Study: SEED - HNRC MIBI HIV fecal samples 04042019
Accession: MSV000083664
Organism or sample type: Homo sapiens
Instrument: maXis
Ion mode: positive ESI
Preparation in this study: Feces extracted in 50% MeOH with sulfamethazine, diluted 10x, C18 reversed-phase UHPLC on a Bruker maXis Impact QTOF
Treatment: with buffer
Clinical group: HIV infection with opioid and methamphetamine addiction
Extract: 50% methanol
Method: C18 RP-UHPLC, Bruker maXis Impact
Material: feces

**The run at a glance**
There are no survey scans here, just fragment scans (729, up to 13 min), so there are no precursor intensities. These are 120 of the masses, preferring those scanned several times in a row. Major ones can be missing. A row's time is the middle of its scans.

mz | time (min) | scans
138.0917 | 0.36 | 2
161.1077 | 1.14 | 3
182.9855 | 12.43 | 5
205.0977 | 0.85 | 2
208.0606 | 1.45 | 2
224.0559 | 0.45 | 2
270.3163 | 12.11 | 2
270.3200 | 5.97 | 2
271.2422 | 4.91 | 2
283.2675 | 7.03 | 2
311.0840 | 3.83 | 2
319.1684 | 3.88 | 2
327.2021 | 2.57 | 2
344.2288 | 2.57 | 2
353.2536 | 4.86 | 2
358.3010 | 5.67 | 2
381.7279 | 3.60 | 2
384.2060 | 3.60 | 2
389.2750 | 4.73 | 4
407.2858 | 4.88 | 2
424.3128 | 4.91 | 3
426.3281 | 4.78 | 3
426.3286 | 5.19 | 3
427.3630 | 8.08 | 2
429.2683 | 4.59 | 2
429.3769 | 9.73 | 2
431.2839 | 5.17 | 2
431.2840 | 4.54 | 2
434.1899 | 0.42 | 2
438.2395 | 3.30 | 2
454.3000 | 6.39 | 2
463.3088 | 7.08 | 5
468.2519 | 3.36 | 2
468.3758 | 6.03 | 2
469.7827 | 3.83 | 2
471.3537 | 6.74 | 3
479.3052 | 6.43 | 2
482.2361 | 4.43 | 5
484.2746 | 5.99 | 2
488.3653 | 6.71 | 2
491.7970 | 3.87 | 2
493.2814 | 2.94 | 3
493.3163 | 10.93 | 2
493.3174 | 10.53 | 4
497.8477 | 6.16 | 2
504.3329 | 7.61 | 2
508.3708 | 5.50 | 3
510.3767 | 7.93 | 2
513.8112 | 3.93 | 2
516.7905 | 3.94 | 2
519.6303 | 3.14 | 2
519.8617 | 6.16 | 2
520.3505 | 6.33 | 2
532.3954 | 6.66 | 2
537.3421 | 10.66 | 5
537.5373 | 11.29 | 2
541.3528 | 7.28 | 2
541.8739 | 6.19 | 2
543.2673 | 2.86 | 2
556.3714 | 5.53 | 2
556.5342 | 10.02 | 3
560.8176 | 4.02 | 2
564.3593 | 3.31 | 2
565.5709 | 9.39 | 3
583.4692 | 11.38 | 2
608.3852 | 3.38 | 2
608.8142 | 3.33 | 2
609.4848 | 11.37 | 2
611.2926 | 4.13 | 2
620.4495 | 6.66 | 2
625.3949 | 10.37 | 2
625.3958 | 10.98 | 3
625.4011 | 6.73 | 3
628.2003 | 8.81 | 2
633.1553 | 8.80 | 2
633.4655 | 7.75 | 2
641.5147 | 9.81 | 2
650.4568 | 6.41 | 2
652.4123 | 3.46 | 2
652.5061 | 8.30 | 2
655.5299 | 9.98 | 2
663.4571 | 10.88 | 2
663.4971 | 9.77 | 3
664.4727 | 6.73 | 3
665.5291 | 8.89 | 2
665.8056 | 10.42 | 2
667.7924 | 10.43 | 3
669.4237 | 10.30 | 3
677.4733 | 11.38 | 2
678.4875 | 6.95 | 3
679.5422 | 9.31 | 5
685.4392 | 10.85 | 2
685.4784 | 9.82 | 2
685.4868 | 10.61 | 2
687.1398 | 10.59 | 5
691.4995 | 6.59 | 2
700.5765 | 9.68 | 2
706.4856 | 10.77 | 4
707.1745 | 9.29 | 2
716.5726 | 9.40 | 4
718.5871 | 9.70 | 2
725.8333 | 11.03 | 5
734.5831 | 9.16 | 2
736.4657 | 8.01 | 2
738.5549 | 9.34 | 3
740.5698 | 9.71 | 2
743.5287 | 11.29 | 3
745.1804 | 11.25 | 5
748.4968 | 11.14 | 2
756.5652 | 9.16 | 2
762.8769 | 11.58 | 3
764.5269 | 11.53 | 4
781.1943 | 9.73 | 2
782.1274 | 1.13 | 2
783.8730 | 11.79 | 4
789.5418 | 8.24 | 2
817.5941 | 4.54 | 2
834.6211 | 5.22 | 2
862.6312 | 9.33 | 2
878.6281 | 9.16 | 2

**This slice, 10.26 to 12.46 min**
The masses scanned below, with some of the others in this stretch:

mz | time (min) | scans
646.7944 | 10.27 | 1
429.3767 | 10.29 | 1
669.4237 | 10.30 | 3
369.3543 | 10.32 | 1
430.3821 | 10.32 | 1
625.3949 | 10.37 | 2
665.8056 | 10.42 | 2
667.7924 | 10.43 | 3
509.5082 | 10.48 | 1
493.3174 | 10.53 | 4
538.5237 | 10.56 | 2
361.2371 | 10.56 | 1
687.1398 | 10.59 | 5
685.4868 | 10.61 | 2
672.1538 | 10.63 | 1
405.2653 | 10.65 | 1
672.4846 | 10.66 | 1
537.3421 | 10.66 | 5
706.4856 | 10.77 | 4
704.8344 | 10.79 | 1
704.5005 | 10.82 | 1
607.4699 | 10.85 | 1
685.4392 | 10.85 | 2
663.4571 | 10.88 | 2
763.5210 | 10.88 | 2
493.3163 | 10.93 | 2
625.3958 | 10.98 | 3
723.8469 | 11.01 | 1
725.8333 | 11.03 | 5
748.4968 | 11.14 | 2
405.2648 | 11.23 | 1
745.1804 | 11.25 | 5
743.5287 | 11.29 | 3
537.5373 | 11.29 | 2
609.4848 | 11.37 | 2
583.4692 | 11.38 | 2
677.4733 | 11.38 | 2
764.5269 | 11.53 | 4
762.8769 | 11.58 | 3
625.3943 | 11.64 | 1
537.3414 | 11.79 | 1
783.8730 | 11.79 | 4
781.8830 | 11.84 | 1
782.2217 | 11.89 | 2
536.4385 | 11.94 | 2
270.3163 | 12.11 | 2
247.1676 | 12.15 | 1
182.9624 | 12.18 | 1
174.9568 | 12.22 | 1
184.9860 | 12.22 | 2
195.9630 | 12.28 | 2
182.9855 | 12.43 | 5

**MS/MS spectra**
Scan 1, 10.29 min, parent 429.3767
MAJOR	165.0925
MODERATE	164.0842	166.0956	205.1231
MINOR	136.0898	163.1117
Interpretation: Likely formula C29H48O2 ([M+H]+, ion C29H49O2+). Class: Prenol lipids.

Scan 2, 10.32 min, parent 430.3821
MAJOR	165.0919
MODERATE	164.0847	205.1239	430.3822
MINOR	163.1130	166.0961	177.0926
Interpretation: Ranked ion formulas (unconfirmed): C25H53NO2P+ 0.10.

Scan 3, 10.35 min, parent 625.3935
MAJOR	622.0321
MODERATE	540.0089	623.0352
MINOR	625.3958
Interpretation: Ion formula probably C32H58NaO10+. This ion alone may not settle the call. Some main peaks are unassigned, so the spectrum may be mixed.

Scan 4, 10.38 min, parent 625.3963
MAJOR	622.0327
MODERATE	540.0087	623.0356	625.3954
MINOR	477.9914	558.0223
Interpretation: Ion formula C32H58NaO10+; adduct and structure open. This ion alone may not settle the call. Some main peaks are unassigned, so the spectrum may be mixed.

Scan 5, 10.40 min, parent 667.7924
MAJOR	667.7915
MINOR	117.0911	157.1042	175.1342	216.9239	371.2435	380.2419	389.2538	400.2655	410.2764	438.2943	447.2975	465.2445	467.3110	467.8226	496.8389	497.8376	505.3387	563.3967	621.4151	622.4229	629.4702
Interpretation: Likely inorganic or metal-containing ion. This scan alone may not settle the call.

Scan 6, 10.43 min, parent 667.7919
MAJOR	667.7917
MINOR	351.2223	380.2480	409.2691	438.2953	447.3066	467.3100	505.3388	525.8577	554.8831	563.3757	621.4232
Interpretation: Likely inorganic or metal-containing ion. This scan alone may not settle the call.

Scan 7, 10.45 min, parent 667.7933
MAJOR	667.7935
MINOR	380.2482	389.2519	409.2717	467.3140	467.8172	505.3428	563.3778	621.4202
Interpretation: Likely inorganic or metal-containing ion. This scan alone may not settle the call.

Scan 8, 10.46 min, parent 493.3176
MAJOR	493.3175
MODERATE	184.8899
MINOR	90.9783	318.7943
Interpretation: Ion formula probably C26H46NaO7+. This ion alone may not settle the call.

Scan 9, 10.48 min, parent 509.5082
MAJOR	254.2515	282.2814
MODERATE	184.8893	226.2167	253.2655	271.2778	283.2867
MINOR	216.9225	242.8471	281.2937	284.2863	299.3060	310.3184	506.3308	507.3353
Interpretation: [M+H]+ of C32H64N2O2; a weak lead is N-[2-(tetradecanoylamino)ethyl]hexadecanamide, CCCCCCCCCCCCCCCC(=O)NCCNC(=O)CCCCCCCCCCCCC or something close to it. This scan alone may not settle the call.

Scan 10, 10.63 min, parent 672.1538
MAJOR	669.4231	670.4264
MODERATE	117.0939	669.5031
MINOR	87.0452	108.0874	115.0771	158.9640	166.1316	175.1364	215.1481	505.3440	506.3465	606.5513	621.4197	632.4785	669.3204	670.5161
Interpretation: By mass alone: 115.0771 C6H11O2+, 87.0452 C4H7O2+.

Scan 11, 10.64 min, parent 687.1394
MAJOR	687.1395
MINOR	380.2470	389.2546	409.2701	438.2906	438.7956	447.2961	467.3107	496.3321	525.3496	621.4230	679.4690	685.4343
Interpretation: Likely inorganic or metal-containing ion. This scan alone may not settle the call.

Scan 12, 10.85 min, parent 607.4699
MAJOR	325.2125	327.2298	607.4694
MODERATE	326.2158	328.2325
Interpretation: Likely formula C38H64O4 ([M+Na]+, ion C38H64NaO4+). This scan alone may not settle the call.
Ranked candidates for C38H64O4 [M+Na]+: CCCCCC=CCC=CCC=CCC=CCCCC(=O)OC(CC=CCCCCCCCC(=O)O)CCCCCC, p=0.19; CCC=CCC=CCC=CCC=CCC=CCCCC(=O)OC(CCCCCCCCC)CCCCCCCC(=O)O, p=0.06; CCC=CCC=CCC=CCC=CCC=CCCCC(=O)OC(CCCCCCCC)CCCCCCCCC(=O)O, p=0.04; CCC=CCC=CCC=CCC=CCC=CCCCC(=O)OC(CCCCCCC)CCCCCCCCCC(=O)O, p=0.04; other, p=0.67

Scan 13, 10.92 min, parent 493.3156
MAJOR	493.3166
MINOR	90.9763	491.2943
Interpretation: Ion formula C26H46NaO7+; adduct and structure open. This ion alone may not settle the call.

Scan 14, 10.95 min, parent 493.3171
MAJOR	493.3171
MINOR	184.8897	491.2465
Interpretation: Ion formula probably C26H46NaO7+. This ion alone may not settle the call.

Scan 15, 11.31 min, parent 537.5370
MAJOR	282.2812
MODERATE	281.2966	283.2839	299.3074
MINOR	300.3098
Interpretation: Assigned product ions: 299.3074 C18H39N2O+, 282.2812 C18H36NO+, 281.2966 C18H37N2+. [M+H]+ of C34H68N2O2; a weak lead is N-[2-(hexadecanoylamino)ethyl]hexadecanamide, CCCCCCCCCCCCCCCC(=O)NCCNC(=O)CCCCCCCCCCCCCCC or something close to it. Class: Fatty Acyls.

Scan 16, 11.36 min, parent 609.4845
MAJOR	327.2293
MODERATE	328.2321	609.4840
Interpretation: Ranked ion formulas (unconfirmed): C33H70O7P+ 0.12.

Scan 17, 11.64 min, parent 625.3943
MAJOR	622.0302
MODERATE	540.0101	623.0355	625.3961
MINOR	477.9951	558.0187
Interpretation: Ion formula C32H58NaO10+; adduct and structure open. This ion alone may not settle the call. Some main peaks are unassigned, so the spectrum may be mixed.

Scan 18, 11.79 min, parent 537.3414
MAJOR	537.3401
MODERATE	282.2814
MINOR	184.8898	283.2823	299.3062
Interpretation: Ion formula probably C30H49O8+. This scan alone may not settle the call.

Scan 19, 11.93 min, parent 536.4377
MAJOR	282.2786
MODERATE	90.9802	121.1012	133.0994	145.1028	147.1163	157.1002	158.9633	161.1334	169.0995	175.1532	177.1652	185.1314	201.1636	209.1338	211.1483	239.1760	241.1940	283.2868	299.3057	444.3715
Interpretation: By mass alone: 161.1334 C12H17+, 145.1028 C11H13+, 121.1012 C9H13+.

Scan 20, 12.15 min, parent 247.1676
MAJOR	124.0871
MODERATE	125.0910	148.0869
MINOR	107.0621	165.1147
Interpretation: Ion formula probably C12H19N6+.

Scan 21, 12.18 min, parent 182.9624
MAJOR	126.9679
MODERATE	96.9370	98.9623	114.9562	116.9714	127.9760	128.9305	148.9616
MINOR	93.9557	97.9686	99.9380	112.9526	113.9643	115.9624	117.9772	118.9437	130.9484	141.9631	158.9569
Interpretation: Likely inorganic or metal-containing ion.

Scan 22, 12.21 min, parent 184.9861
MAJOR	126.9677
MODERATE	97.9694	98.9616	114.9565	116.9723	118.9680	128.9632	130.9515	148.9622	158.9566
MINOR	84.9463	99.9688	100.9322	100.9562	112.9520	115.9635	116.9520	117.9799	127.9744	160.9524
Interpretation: Likely inorganic or metal-containing ion.

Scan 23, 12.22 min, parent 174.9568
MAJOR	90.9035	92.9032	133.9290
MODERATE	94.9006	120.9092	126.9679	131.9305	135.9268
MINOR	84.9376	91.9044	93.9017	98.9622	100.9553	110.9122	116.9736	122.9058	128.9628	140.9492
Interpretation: Likely inorganic or metal-containing ion.

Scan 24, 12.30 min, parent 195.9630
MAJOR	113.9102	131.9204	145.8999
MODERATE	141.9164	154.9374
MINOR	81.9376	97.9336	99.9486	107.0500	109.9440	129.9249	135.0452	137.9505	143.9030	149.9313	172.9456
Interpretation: Likely inorganic or metal-containing ion.

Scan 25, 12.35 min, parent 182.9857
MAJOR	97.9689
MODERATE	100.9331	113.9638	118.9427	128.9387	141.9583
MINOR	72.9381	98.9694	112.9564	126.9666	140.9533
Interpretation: Likely inorganic or metal-containing ion.

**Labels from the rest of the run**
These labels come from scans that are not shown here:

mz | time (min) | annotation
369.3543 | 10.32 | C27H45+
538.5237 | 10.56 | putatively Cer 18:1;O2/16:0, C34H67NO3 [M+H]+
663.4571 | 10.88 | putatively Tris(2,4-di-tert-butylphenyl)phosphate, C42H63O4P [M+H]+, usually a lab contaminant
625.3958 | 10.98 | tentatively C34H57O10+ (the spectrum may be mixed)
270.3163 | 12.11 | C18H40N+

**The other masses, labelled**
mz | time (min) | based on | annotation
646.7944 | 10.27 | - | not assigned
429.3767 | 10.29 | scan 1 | probably C29H48O2 [M+H]+
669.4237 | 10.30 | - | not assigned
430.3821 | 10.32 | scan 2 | not assigned
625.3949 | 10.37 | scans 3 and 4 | tentatively C32H58NaO10+ (the spectrum may be mixed)
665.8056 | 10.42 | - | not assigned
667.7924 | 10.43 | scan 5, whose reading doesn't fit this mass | not assigned
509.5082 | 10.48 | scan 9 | tentatively N-[2-(tetradecanoylamino)ethyl]hexadecanamide or an isomer, C32H64N2O2 [M+H]+, usually a lab contaminant
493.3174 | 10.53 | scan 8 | tentatively C26H46NaO7+
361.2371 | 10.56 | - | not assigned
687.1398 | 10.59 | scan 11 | probably an inorganic or metal-containing ion
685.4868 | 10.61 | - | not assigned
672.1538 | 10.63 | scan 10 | not assigned
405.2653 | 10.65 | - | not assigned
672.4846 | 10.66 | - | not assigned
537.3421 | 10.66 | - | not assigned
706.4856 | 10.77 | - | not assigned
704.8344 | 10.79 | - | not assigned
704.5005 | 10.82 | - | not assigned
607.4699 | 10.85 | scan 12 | probably C38H64O4 [M+Na]+
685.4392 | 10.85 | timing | probably [M+Na]+ of the molecule that gives 663.4571 (putatively Tris(2,4-di-tert-butylphenyl)phosphate), usually a lab contaminant
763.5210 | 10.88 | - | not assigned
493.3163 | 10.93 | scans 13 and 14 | probably C26H46NaO7+
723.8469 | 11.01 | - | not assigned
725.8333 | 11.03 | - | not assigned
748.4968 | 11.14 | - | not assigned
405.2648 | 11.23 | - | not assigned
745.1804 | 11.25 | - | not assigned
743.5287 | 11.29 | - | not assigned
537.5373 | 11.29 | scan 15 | tentatively N-[2-(hexadecanoylamino)ethyl]hexadecanamide or an isomer, C34H68N2O2 [M+H]+, usually a lab contaminant
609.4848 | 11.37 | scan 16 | not assigned
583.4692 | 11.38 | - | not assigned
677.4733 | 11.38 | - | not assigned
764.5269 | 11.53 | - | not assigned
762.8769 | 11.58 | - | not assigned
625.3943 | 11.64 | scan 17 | probably C32H58NaO10+ (the spectrum may be mixed)
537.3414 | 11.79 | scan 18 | tentatively C30H49O8+
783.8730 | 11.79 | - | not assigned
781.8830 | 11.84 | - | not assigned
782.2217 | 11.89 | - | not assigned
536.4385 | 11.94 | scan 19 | not assigned
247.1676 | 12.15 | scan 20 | tentatively C12H19N6+
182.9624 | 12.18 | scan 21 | probably an inorganic or metal-containing ion
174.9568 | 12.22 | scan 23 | probably an inorganic or metal-containing ion
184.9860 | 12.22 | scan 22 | probably an inorganic or metal-containing ion
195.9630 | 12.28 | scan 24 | probably an inorganic or metal-containing ion
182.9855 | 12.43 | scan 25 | probably an inorganic or metal-containing ion

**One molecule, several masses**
- At 10.88 min, 2 masses probably come from one molecule, putatively Tris(2,4-di-tert-butylphenyl)phosphate (C42H63O4P), usually a lab contaminant: 663.4571 [M+H]+ and 685.4392 [M+Na]+.